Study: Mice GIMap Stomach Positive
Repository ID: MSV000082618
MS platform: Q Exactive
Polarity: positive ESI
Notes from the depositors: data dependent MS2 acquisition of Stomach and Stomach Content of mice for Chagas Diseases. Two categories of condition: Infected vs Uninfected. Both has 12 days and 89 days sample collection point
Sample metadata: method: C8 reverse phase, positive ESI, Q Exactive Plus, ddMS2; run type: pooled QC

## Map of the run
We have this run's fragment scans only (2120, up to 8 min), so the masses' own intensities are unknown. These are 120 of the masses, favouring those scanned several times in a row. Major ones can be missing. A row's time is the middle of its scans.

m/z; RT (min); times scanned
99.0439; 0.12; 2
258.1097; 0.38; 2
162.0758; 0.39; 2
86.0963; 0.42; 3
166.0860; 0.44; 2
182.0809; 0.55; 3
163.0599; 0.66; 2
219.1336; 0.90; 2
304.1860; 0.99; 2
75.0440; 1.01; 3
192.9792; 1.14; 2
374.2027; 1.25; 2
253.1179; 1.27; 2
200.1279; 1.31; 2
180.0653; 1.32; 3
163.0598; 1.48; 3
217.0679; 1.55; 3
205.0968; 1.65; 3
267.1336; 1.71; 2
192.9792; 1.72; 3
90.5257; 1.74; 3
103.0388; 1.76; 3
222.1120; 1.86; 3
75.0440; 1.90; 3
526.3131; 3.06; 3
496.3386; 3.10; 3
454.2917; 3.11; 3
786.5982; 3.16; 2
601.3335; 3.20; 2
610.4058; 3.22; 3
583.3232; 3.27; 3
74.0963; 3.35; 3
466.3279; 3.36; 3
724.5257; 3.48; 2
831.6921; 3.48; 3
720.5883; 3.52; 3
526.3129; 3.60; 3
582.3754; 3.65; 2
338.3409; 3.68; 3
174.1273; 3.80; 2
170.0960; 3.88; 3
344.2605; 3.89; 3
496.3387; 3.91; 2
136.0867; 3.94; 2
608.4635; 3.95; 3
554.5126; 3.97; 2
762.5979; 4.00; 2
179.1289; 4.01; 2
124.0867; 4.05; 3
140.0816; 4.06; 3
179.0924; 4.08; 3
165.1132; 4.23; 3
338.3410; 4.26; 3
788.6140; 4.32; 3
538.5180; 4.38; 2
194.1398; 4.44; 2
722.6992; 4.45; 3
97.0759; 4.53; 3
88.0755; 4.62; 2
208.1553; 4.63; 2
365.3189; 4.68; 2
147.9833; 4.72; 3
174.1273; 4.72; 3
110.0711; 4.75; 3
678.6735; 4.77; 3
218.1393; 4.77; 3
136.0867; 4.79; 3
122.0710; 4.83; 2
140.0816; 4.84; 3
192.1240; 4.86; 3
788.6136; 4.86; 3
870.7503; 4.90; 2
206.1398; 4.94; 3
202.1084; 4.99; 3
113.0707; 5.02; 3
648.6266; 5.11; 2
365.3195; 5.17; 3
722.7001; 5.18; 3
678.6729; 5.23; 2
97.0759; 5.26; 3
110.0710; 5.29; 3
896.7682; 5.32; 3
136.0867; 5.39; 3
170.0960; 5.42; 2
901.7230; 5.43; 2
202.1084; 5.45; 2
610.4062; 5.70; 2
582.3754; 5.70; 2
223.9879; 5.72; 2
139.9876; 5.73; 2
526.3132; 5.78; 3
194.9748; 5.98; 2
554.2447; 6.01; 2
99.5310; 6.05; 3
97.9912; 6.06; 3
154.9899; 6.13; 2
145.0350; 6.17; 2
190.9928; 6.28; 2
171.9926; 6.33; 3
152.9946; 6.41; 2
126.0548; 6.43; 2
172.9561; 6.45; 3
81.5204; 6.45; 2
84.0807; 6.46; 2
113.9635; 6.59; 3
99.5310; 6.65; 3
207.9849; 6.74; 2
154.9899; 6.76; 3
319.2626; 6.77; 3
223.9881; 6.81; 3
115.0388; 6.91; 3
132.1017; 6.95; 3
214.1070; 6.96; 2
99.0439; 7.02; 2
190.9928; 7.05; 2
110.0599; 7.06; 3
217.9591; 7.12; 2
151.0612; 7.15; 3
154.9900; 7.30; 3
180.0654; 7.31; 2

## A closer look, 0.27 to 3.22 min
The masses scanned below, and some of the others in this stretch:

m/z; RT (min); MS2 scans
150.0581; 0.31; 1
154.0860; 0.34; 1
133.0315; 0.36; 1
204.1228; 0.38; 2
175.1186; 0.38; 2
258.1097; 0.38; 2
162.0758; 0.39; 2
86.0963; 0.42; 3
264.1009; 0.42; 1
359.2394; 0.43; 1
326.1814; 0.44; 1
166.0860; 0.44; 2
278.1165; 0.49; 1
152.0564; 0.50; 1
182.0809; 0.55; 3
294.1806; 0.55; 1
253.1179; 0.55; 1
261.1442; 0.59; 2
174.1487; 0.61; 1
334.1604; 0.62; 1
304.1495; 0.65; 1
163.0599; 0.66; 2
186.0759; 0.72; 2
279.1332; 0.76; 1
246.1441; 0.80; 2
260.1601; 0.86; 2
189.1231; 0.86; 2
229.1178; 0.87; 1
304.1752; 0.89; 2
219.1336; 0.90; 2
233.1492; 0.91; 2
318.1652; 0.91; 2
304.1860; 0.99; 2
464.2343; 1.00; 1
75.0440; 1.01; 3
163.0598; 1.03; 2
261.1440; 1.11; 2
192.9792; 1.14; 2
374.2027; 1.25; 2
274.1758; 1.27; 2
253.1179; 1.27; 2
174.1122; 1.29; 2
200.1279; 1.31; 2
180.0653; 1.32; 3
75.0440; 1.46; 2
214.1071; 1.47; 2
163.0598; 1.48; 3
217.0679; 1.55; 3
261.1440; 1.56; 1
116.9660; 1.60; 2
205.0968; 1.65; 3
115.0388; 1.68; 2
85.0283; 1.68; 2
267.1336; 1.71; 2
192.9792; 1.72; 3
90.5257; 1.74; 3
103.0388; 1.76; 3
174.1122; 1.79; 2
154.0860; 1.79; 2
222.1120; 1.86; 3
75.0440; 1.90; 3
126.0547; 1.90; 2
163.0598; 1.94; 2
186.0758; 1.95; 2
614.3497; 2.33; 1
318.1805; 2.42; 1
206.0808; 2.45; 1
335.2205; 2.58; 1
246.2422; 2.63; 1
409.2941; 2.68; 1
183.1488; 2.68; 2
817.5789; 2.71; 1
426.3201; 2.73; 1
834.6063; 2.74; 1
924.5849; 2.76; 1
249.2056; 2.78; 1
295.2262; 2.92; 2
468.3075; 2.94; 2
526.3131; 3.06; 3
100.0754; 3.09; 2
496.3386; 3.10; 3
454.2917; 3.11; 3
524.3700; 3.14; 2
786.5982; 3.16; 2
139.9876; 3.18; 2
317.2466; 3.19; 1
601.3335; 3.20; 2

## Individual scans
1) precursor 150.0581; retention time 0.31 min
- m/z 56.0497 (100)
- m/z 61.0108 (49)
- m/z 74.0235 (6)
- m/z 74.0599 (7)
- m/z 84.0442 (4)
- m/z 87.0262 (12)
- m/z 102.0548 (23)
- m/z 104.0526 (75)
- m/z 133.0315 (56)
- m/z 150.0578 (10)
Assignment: Level 2: Methionine | C5H11NO2S | [M+H]+ | CSCCC(N)C(=O)O. Compound class: Organic acids and derivatives > Carboxylic acids and derivatives.
Assigned peaks:
- 150.0578 = precursor
- 133.0315 = C5H9O2S+ (NH3 lost)
- 104.0526 = C4H10NS+ (CH2O2 lost)
- 102.0548 = C4H8NO2+ (CH4S lost)
- 87.0262 = C4H7S+ (CH5NO2 lost)
- 84.0442 = C4H6NO+
- 74.0599 = C3H8NO+ (C2H4OS lost)
- 74.0235 = C2H4NO2+ (C3H8S lost)
- 61.0108 = C2H5S+ (C3H7NO2 lost)
- 56.0497 = C3H6N+ (C2H6O2S lost)

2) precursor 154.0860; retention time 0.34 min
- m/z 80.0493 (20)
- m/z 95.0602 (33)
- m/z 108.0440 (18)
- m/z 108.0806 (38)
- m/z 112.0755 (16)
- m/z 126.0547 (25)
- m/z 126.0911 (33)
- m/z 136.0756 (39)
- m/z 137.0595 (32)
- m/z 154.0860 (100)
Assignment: Composition C8H12NO2+; not identified further.
Assigned peaks:
- 154.0860 = precursor
- 137.0595 = C8H9O2+ (NH3 lost)
- 136.0756 = C8H10NO+ (H2O lost)
- 126.0911 = C7H12NO+ (CO lost)
- 126.0547 = C6H8NO2+ (C2H4 lost)
- 112.0755 = C6H10NO+ (C2H2O lost)
- 108.0806 = C7H10N+ (CH2O2 lost)
- 108.0440 = C6H6NO+ (C2H6O lost)
- 80.0493 = C5H6N+ (C3H6O2 lost)

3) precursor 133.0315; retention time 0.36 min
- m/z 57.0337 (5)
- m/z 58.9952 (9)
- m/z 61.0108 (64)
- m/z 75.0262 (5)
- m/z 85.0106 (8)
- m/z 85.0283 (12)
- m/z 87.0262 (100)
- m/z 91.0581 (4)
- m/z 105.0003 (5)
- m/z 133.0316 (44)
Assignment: Comes out with scan 1, and the two masses fit one molecule, C5H11NO2S, as [M+H]+ there and [M+H-NH3]+ here. That would make the ion C5H9O2S+.
Assigned peaks:
- 133.0316 = precursor
- 105.0003 = C3H5O2S+ (C2H4 lost)
- 87.0262 = C4H7S+ (CH2O2 lost)
- 85.0283 = C4H5O2+ (CH4S lost)
- 85.0106 = C4H5S+ (CH4O2 lost)
- 75.0262 = C3H7S+ (C2H2O2 lost)
- 61.0108 = C2H5S+ (C3H4O2 lost)
- 58.9952 = C2H3S+ (C3H6O2 lost)
- 57.0337 = C3H5O+ (C2H4OS lost)

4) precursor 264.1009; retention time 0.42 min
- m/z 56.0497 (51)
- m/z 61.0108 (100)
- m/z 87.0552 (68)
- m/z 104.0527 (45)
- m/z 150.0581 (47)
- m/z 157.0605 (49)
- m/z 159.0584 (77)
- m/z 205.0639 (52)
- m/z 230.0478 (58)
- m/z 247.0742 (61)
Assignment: Likely formula C9H17N3O4S ([M+H]+, ion C9H18N3O4S+). Class: Carboxylic acids and derivatives.
Assigned peaks:
- 247.0742 = C9H15N2O4S+ (NH3 lost)
- 205.0639 = C7H13N2O3S+ (C2H5NO lost)
- 159.0584 = C6H11N2OS+
- 157.0605 = C6H9N2O3+
- 150.0581 = C5H12NO2S+
- 104.0527 = C4H10NS+
- 87.0552 = C3H7N2O+
- 61.0108 = C2H5S+
- 56.0497 = C3H6N+
Ranked candidates for C9H17N3O4S [M+H]+:
- Asn-Met, CSCCC(NC(=O)C(N)CC(N)=O)C(=O)O, p=0.47
- none of these, p=0.53

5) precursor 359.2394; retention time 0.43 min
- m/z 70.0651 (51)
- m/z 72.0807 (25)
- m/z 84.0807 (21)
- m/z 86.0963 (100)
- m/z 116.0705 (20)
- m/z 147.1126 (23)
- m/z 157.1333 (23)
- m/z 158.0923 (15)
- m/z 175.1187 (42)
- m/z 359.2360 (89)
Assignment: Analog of leucylisoleucylarginine (CCC(C)C(NC(=O)C(N)CC(C)C)C(=O)NC(CCCN=C(N)N)C(=O)O); mass difference -42.0470, -C3H6. 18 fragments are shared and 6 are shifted. That gives C15H30N6O4 ([M+H]+). Treat the relationship as a lead only.
Assigned peaks:
- 359.2360 = precursor
- 175.1187 = C6H15N4O2+
- 158.0923 = C6H12N3O2+
- 157.1333 = C8H17N2O+
- 147.1126 = C6H15N2O2+
- 116.0705 = C5H10NO2+
- 86.0963 = C5H12N+
- 84.0807 = C5H10N+
- 72.0807 = C4H10N+
- 70.0651 = C4H8N+

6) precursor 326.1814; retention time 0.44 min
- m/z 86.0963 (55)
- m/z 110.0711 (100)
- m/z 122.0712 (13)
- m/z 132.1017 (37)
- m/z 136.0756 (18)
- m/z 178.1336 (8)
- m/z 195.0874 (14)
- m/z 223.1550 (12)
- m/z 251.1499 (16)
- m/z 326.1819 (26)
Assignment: Likely formula C14H23N5O4 ([M+H]+, ion C14H24N5O4+). Class: Polypeptides.
Assigned peaks:
- 326.1819 = precursor
- 251.1499 = C12H19N4O2+ (C2H5NO2 lost)
- 223.1550 = C11H19N4O+
- 195.0874 = C8H11N4O2+
- 178.1336 = C10H16N3+
- 136.0756 = C8H10NO+
- 132.1017 = C6H14NO2+
- 122.0712 = C6H8N3+
- 110.0711 = C5H8N3+
- 86.0963 = C5H12N+

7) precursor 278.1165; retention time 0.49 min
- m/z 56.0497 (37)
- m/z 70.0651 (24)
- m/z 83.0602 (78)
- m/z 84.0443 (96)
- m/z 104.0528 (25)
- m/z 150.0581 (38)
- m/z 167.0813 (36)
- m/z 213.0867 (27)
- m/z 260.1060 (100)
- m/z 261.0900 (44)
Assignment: Likely formula C10H19N3O4S ([M+H]+, ion C10H20N3O4S+). Class: Carboxylic acids and derivatives.
Assigned peaks:
- 261.0900 = C10H17N2O4S+ (NH3 lost)
- 260.1060 = C10H18N3O3S+ (H2O lost)
- 213.0867 = C9H13N2O4+
- 167.0813 = C8H11N2O2+
- 150.0581 = C5H12NO2S+
- 104.0528 = C4H10NS+
- 84.0443 = C4H6NO+
- 83.0602 = C4H7N2+
- 70.0651 = C4H8N+
- 56.0497 = C3H6N+
Ranked candidates for C10H19N3O4S [M+H]+:
- Gln-Met, CSCCC(NC(=O)C(N)CCC(N)=O)C(=O)O, p=0.45
- none of these, p=0.55

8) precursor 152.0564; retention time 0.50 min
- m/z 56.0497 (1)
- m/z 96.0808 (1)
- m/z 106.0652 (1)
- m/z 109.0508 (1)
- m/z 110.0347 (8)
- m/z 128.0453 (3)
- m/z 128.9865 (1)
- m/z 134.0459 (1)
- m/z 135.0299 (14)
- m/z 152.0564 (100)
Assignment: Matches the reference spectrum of guanine. Formula C5H5N5O, ion [M+H]+, structure Nc1nc(=O)c2[nH]cnc2[nH]1. Class: Organoheterocyclic compounds > Imidazopyrimidines.
Assigned peaks:
- 152.0564 = precursor
- 135.0299 = C5H3N4O+ (NH3 lost)
- 134.0459 = C5H4N5+ (H2O lost)
- 110.0347 = C4H4N3O+ (CH2N2 lost)
- 109.0508 = C4H5N4+ (HNCO lost)

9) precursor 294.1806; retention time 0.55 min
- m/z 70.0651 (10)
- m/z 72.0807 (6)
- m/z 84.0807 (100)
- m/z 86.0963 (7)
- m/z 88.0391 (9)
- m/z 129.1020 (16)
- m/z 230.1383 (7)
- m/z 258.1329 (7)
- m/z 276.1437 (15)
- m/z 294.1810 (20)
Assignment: Composition C15H24N3O3+; not identified further. Class: Carboxylic acids and derivatives.
Assigned peaks:
- 294.1810 = precursor
- 129.1020 = C6H13N2O+
- 88.0391 = C3H6NO2+
- 86.0963 = C5H12N+
- 84.0807 = C5H10N+
- 72.0807 = C4H10N+
- 70.0651 = C4H8N+

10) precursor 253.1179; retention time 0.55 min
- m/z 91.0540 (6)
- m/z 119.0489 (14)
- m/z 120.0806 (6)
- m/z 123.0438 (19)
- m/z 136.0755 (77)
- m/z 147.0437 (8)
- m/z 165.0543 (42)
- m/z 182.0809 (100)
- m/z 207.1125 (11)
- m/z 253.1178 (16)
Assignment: Likely formula C12H16N2O4 ([M+H]+, ion C12H17N2O4+). Class: Carboxylic acids and derivatives.
Assigned peaks:
- 253.1178 = precursor
- 207.1125 = C11H15N2O2+ (CH2O2 lost)
- 182.0809 = C9H12NO3+ (C3H5NO lost)
- 165.0543 = C9H9O3+ (C3H8N2O lost)
- 147.0437 = C9H7O2+
- 136.0755 = C8H10NO+
- 123.0438 = C7H7O2+
- 120.0806 = C8H10N+
- 119.0489 = C8H7O+
- 91.0540 = C7H7+
Ranked candidates for C12H16N2O4 [M+H]+:
- CC(N)C(=O)NC(Cc1ccc(O)cc1)C(=O)O, p=0.50
- CNCC(=O)NC(Cc1ccc(O)cc1)C(=O)O, p=0.03
- none of these, p=0.47

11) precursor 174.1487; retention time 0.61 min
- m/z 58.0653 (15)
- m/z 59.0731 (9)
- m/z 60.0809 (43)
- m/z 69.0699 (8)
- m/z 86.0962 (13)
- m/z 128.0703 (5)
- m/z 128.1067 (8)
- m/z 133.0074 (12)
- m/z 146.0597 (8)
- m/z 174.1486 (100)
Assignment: Composition C9H20NO2+; not identified further.
Assigned peaks:
- 174.1486 = precursor
- 128.1067 = C7H14NO+ (C2H6O lost)
- 86.0962 = C5H12N+ (C4H8O2 lost)
- 69.0699 = C5H9+
- 60.0809 = C3H10N+
- 58.0653 = C3H8N+
Ranked candidates for C9H19NO2 [M+H]+:
- 3-methyl-2-(trimethylammonio)pentanoate, CCC(C)C(C(=O)[O-])[N+](C)(C)C, p=0.17
- [(1S)-1-carboxy-3-methylbutyl]-trimethylazanium, CC(C)CC(C(=O)[O-])[N+](C)(C)C, p=0.11
- none of these, p=0.72

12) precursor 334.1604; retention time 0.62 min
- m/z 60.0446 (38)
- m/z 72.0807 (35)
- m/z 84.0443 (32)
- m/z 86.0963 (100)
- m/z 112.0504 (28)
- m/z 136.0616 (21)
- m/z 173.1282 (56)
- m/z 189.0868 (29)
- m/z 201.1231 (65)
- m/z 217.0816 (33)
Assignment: Likely formula C13H23N3O7 ([M+H]+, ion C13H24N3O7+).
Assigned peaks:
- 217.0816 = C8H13N2O5+
- 201.1231 = C9H17N2O3+
- 189.0868 = C7H13N2O4+
- 173.1282 = C8H17N2O2+
- 112.0504 = C4H6N3O+
- 86.0963 = C5H12N+
- 84.0443 = C4H6NO+
- 72.0807 = C4H10N+
- 60.0446 = C2H6NO+

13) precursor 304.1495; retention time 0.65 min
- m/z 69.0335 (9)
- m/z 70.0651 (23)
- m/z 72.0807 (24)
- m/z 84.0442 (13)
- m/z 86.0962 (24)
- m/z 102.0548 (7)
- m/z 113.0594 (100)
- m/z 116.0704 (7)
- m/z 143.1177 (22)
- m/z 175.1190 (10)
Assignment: Likely formula C12H21N3O6 ([M+H]+, ion C12H22N3O6+).
Assigned peaks:
- 143.1177 = C7H15N2O+
- 116.0704 = C5H10NO2+
- 113.0594 = C6H9O2+
- 102.0548 = C4H8NO2+
- 86.0962 = C5H12N+
- 84.0442 = C4H6NO+
- 72.0807 = C4H10N+
- 70.0651 = C4H8N+
- 69.0335 = C4H5O+

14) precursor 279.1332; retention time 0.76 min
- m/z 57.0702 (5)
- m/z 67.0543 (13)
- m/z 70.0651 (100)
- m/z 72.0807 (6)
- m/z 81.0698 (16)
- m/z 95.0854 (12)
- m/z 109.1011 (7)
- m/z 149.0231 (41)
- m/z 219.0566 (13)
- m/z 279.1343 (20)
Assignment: Likely formula C14H18N2O4 ([M+H]+, ion C14H19N2O4+). Class: Carboxylic acids and derivatives.
Assigned peaks:
- 279.1343 = precursor
- 149.0231 = C8H5O3+
- 109.1011 = C8H13+
- 95.0854 = C7H11+
- 81.0698 = C6H9+
- 72.0807 = C4H10N+
- 70.0651 = C4H8N+
- 67.0543 = C5H7+
- 57.0702 = C4H9+
Ranked candidates for C14H18N2O4 [M+H]+:
- prolyltyrosine, O=C(O)C(Cc1ccc(O)cc1)NC(=O)C1CCCN1, p=0.49
- O=CN(C1CCCN1)C(Cc1ccc(O)cc1)C(=O)O, p=0.03
- none of these, p=0.48

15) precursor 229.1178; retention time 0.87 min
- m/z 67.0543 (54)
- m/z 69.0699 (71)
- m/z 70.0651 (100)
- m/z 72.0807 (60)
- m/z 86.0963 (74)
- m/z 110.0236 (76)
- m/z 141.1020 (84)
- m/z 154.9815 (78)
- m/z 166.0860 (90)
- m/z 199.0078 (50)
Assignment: Composition C10H17N2O4+; not identified further.
Assigned peaks:
- 166.0860 = C9H12NO2+ (CH5NO2 lost)
- 141.1020 = C7H13N2O+ (C3H4O3 lost)
- 110.0236 = C5H4NO2+
- 86.0963 = C5H12N+
- 72.0807 = C4H10N+
- 70.0651 = C4H8N+
- 69.0699 = C5H9+
- 67.0543 = C5H7+

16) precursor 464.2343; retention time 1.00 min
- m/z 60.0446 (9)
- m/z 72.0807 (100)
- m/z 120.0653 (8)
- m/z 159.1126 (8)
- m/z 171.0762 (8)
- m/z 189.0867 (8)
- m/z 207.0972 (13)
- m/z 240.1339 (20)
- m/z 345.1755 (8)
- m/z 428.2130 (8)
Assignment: Likely formula C18H33N5O9 ([M+H]+, ion C18H34N5O9+). Class: Polypeptides.
Assigned peaks:
- 428.2130 = C18H30N5O7+ (2 H2O lost)
- 345.1755 = C14H25N4O6+
- 240.1339 = C11H18N3O3+
- 207.0972 = C7H15N2O5+
- 189.0867 = C7H13N2O4+
- 171.0762 = C7H11N2O3+
- 159.1126 = C7H15N2O2+
- 120.0653 = C4H10NO3+
- 72.0807 = C4H10N+
- 60.0446 = C2H6NO+
Ranked candidates for C18H33N5O9 [M+H]+:
- CC(N)C(=O)NC(CO)C(=O)NC(C(=O)NC(CO)C(=O)NC(C(=O)O)C(C)O)C(C)C (in silico), p=0.12
- none of these, p=0.88

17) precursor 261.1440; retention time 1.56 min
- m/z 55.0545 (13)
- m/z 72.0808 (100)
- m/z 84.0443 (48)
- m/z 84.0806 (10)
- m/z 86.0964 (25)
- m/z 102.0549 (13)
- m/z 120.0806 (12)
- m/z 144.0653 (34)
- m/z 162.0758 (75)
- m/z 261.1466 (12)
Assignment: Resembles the [M+H]+ spectrum of Val-Glu (CC(C)C(N)C(=O)NC(CCC(=O)O)C(=O)O, m/z 247.1288); the precursor differs by +CH2. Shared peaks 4, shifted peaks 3. That gives C11H20N2O5 ([M+H]+). Treat the relationship as a lead only.
Assigned peaks:
- 261.1466 = precursor
- 162.0758 = C6H12NO4+ (C5H9NO lost)
- 144.0653 = C6H10NO3+
- 102.0549 = C4H8NO2+
- 86.0964 = C5H12N+
- 84.0443 = C4H6NO+
- 72.0808 = C4H10N+
- 55.0545 = C4H7+

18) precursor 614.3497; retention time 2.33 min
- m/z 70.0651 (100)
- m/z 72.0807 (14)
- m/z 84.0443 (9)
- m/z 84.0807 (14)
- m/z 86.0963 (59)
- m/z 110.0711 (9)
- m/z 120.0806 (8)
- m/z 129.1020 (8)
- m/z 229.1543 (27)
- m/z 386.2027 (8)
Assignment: Likely formula C27H47N7O9 ([M+H]+, ion C27H48N7O9+). Class: Polypeptides.
Assigned peaks:
- 386.2027 = C16H28N5O6+
- 229.1543 = C11H21N2O3+
- 129.1020 = C6H13N2O+
- 120.0806 = C8H10N+
- 110.0711 = C5H8N3+
- 86.0963 = C5H12N+
- 84.0807 = C5H10N+
- 84.0443 = C4H6NO+
- 72.0807 = C4H10N+
- 70.0651 = C4H8N+

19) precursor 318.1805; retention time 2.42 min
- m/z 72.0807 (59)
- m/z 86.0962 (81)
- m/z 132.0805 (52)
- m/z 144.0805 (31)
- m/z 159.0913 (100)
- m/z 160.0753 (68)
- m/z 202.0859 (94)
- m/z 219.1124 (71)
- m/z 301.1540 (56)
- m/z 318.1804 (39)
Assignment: Likely formula C17H23N3O3 ([M+H]+, ion C17H24N3O3+). Class: Carboxylic acids and derivatives.
Assigned peaks:
- 318.1804 = precursor
- 301.1540 = C17H21N2O3+ (NH3 lost)
- 219.1124 = C12H15N2O2+ (C5H9NO lost)
- 202.0859 = C12H12NO2+
- 160.0753 = C10H10NO+
- 159.0913 = C10H11N2+
- 144.0805 = C10H10N+
- 132.0805 = C9H10N+
- 86.0962 = C5H12N+
- 72.0807 = C4H10N+
Ranked candidates for C17H23N3O3 [M+H]+:
- COC(=O)C(Cc1c[nH]c2ccccc12)NC(=O)C(N)C(C)C (in silico), p=0.22
- none of these, p=0.78

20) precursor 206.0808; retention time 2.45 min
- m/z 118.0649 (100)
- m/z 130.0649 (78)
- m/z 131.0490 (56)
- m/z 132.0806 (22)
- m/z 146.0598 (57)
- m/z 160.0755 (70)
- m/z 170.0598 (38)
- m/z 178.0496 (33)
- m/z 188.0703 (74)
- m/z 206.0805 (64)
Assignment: Neutral formula C11H11NO3 ([M+H]+); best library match Indolelactic acid, SMILES O=C(O)C(O)Cc1c[nH]c2ccccc12. Belongs to Organoheterocyclic compounds > Indoles and derivatives.
Assigned peaks:
- 206.0805 = precursor
- 188.0703 = C11H10NO2+ (H2O lost)
- 170.0598 = C11H8NO+ (2 H2O lost)
- 160.0755 = C10H10NO+ (CH2O2 lost)
- 146.0598 = C9H8NO+ (C2H4O2 lost)
- 132.0806 = C9H10N+ (*Cc1c[nH]c2ccccc12)
- 130.0649 = C9H8N+ indolylmethyl (quinolinium)
- 118.0649 = C8H8N+ (*c1c[nH]c2ccccc12)

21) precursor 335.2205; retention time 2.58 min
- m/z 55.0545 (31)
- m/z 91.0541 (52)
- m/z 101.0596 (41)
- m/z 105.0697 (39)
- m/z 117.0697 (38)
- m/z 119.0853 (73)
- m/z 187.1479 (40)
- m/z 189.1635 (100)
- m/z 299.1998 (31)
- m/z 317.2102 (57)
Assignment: Composition C20H31O4+; not identified further.
Assigned peaks:
- 317.2102 = C20H29O3+ (H2O lost)
- 299.1998 = C20H27O2+ (2 H2O lost)
- 189.1635 = C14H21+
- 187.1479 = C14H19+
- 119.0853 = C9H11+
- 117.0697 = C9H9+
- 105.0697 = C8H9+
- 101.0596 = C5H9O2+
- 91.0541 = C7H7+
- 55.0545 = C4H7+

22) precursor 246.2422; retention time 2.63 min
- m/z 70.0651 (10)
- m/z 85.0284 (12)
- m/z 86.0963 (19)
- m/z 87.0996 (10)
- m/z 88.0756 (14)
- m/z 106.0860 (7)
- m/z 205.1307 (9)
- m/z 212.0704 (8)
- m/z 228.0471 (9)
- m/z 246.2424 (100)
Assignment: Composition C14H32NO2+; not identified further.

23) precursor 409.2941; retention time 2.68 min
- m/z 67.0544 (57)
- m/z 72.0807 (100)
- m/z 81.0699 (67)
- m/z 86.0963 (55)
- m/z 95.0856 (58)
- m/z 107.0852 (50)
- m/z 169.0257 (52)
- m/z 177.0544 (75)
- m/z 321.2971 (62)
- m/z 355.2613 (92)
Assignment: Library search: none. No confident formula. Low-mass fragments fit 107.0852 C8H11+, 95.0856 C7H11+, 86.0963 C5H12N+, 81.0699 C6H9+, 72.0807 C4H10N+, 67.0544 C5H7+.

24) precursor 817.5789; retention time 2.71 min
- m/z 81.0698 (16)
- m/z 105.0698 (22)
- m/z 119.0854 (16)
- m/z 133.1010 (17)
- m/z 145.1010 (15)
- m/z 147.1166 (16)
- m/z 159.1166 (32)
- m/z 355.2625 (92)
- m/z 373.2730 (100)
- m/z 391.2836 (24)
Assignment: C24H40O5, seen as [2M+H]+. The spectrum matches cholic acid, CC(CCC(=O)O)C1CCC2C3C(O)CC4CC(O)CCC4(C)C3CC(O)C12C (MSI level 2). Ambiguous: Muricholic acid (CC(CCC(=O)O)C1CCC2C3C(O)C(O)C4CC(O)CCC4(C)C3CCC12C) fits too. Class: Lipids and lipid-like molecules / Steroids and steroid derivatives.
Assigned peaks:
- 373.2730 = C24H37O3+
- 355.2625 = C24H35O2+
- 159.1166 = C12H15+
- 147.1166 = C11H15+
- 145.1010 = C11H13+
- 133.1010 = C10H13+
- 119.0854 = C9H11+
- 105.0698 = C8H9+
- 81.0698 = C6H9+

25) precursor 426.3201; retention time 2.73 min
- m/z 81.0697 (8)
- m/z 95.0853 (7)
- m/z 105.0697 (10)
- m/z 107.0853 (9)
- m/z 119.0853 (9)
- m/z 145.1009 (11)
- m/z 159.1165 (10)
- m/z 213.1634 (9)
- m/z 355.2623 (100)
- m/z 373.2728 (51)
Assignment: Elutes with scan 24, and together they fit one molecule, C24H40O5, as [2M+H]+ there and [M+NH4]+ here. cholic acid, C24H40O5, [M+NH4]+, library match (level 2). SMILES CC(CCC(=O)O)C1CCC2C3C(O)CC4CC(O)CCC4(C)C3CC(O)C12C. (Lipids and lipid-like molecules > Steroids and steroid derivatives).
Assigned peaks:
- 373.2728 = C24H37O3+ (2 H2O + NH3 lost)
- 355.2623 = C24H35O2+
- 213.1634 = C16H21+
- 159.1165 = C12H15+
- 145.1009 = C11H13+
- 119.0853 = C9H11+
- 107.0853 = C8H11+
- 105.0697 = C8H9+
- 95.0853 = C7H11+
- 81.0697 = C6H9+

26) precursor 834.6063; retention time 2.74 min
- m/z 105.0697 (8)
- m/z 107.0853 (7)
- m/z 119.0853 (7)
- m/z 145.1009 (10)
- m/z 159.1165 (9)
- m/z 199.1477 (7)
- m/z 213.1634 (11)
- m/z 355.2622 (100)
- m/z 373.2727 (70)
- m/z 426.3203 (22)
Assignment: Appears at about the same time as scan 24, and together they fit one molecule, C24H40O5, as [2M+H]+ there and [2M+NH4]+ here. [2M+NH4]+ of C24H40O5; best candidate, uncertain: cholic acid, CC(CCC(=O)O)C1CCC2C3C(O)CC4CC(O)CCC4(C)C3CC(O)C12C. Class: Steroids and steroid derivatives. Another ion of the same compound would help confirm this.
Assigned peaks:
- 426.3203 = C24H44NO5+
- 373.2727 = C24H37O3+
- 355.2622 = C24H35O2+
- 213.1634 = C16H21+
- 199.1477 = C15H19+
- 159.1165 = C12H15+
- 145.1009 = C11H13+
- 119.0853 = C9H11+
- 107.0853 = C8H11+
- 105.0697 = C8H9+

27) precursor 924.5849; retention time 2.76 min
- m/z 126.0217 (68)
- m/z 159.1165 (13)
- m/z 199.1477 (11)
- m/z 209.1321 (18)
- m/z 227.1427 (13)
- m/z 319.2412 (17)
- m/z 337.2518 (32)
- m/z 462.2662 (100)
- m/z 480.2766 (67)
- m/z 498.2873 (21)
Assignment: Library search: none. No confident formula. Low-mass fragments fit 159.1165 C12H15+.

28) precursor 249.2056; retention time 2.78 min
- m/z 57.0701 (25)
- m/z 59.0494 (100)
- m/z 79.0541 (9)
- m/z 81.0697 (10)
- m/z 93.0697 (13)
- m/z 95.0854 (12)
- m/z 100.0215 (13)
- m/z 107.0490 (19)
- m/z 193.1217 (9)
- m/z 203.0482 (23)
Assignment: Likely formula C13H28O4 ([M+H]+, ion C13H29O4+). Class: Organooxygen compounds.
Assigned peaks:
- 95.0854 = C7H11+
- 93.0697 = C7H9+
- 81.0697 = C6H9+
- 79.0541 = C6H7+
- 59.0494 = C3H7O+
- 57.0701 = C4H9+
Ranked candidates for C13H28O4 [M+H]+:
- 2-[2-(2-butoxypropoxy)propoxy]propan-1-ol, CCCCOC(C)COC(C)COC(C)CO, p=0.06
- 3-[3-(3-butoxypropoxy)propoxy]propan-1-ol, CCCCOCCCOCCCOCCCO, p=0.06
- none of these, p=0.88

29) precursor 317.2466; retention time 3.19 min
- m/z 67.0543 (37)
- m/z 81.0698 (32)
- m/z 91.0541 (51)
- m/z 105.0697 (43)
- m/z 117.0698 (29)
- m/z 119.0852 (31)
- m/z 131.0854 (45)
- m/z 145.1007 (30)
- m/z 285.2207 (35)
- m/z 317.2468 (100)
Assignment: Composition C21H33O2+; not identified further.
Assigned peaks:
- 317.2468 = precursor
- 285.2207 = C20H29O+ (CH4O lost)
- 145.1007 = C11H13+
- 131.0854 = C10H11+
- 119.0852 = C9H11+
- 117.0698 = C9H9+
- 105.0697 = C8H9+
- 91.0541 = C7H7+
- 81.0698 = C6H9+
- 67.0543 = C5H7+

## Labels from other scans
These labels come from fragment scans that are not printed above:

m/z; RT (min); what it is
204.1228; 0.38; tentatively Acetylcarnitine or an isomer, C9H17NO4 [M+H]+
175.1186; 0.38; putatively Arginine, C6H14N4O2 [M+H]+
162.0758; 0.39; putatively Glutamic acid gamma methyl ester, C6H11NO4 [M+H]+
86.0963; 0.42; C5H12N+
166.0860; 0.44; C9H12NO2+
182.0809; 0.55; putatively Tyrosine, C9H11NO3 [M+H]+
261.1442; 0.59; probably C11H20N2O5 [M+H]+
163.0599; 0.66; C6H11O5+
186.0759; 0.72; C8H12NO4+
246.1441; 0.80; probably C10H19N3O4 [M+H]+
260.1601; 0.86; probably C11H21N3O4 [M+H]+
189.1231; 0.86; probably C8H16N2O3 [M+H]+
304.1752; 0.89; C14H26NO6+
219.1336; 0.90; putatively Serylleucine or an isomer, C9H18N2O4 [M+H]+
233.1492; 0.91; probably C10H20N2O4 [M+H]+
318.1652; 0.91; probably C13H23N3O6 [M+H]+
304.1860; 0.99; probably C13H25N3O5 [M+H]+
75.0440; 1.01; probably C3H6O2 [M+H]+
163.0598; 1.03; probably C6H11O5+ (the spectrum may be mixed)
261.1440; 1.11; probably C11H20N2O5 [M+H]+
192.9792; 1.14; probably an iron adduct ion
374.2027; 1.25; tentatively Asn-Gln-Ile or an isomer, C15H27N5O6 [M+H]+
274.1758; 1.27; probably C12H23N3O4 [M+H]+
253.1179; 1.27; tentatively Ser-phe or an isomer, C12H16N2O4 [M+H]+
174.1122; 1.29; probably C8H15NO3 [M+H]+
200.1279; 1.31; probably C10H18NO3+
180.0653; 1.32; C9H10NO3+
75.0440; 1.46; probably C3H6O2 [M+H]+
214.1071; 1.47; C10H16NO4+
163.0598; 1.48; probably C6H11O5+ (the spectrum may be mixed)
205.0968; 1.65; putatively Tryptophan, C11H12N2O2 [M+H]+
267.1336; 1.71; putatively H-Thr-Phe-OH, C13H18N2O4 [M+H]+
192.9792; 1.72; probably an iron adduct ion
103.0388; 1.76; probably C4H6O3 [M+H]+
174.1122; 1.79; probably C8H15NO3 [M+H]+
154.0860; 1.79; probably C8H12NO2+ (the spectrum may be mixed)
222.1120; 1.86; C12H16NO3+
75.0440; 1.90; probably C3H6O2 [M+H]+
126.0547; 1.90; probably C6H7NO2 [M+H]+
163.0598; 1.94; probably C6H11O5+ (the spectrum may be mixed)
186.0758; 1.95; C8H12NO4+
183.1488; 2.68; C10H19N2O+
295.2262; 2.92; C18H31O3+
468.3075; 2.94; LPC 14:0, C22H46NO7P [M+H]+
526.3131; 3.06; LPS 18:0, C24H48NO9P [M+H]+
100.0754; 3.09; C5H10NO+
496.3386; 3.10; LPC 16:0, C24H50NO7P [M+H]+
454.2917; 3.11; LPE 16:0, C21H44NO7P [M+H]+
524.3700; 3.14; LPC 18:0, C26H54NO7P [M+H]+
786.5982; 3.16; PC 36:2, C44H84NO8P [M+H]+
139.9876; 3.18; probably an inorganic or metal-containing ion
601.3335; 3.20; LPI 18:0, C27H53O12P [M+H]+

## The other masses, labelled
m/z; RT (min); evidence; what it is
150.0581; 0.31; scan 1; putatively Methionine, C5H11NO2S [M+H]+
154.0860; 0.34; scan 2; C8H12NO2+
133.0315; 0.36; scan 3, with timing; probably [M+H-NH3]+ of the molecule that gives 150.0581 (putatively Methionine)
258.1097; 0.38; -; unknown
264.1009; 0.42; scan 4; probably C9H17N3O4S [M+H]+
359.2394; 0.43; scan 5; probably C15H30N6O4 [M+H]+
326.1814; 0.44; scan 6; probably C14H23N5O4 [M+H]+
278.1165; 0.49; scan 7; probably C10H19N3O4S [M+H]+
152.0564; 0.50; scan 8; putatively guanine, C5H5N5O [M+H]+
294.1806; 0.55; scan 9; C15H24N3O3+
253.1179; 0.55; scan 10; probably C12H16N2O4 [M+H]+
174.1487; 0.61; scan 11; C9H20NO2+
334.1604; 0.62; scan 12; probably C13H23N3O7 [M+H]+
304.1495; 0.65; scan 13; probably C12H21N3O6 [M+H]+
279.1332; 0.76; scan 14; probably C14H18N2O4 [M+H]+
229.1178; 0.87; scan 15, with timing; probably [M+H-NH3]+ of the molecule that gives 246.1441 (C10H19N3O4)
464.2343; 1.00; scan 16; probably C18H33N5O9 [M+H]+
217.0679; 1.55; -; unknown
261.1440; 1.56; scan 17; probably C11H20N2O5 [M+H]+
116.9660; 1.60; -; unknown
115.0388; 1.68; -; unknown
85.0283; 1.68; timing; probably [M+H-H2O]+ of the molecule that gives 103.0388 (C4H6O3)
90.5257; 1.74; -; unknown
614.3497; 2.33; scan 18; probably C27H47N7O9 [M+H]+
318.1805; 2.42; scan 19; probably C17H23N3O3 [M+H]+
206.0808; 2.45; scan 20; putatively Indolelactic acid, C11H11NO3 [M+H]+
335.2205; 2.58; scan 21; C20H31O4+
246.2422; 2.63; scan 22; C14H32NO2+
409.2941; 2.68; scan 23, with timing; probably [M+H]+ of the molecule that gives 426.3201 (putatively cholic acid)
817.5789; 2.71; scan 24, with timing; probably [2M+H]+ of the molecule that gives 426.3201 (putatively cholic acid)
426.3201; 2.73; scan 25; putatively cholic acid, C24H40O5 [M+NH4]+
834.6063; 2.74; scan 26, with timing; probably [2M+NH4]+ of the molecule that gives 426.3201 (putatively cholic acid)
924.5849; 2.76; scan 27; unknown
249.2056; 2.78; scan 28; probably C13H28O4 [M+H]+
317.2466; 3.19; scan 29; C21H33O2+

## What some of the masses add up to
- At 0.31 min, 2 masses probably come from one molecule, putatively Methionine (C5H11NO2S): 150.0581 [M+H]+ and 133.0315 [M+H-NH3]+.
- At 0.80 min, 2 masses probably come from one molecule, C10H19N3O4: 246.1441 [M+H]+ and 229.1178 [M+H-NH3]+.
- At 1.76 min, 2 masses probably come from one molecule, C4H6O3: 103.0388 [M+H]+ and 85.0283 [M+H-H2O]+.
- At 2.73 min, 4 masses probably come from one molecule, putatively cholic acid (C24H40O5): 426.3201 [M+NH4]+, 409.2941 [M+H]+, 817.5789 [2M+H]+ and 834.6063 [2M+NH4]+.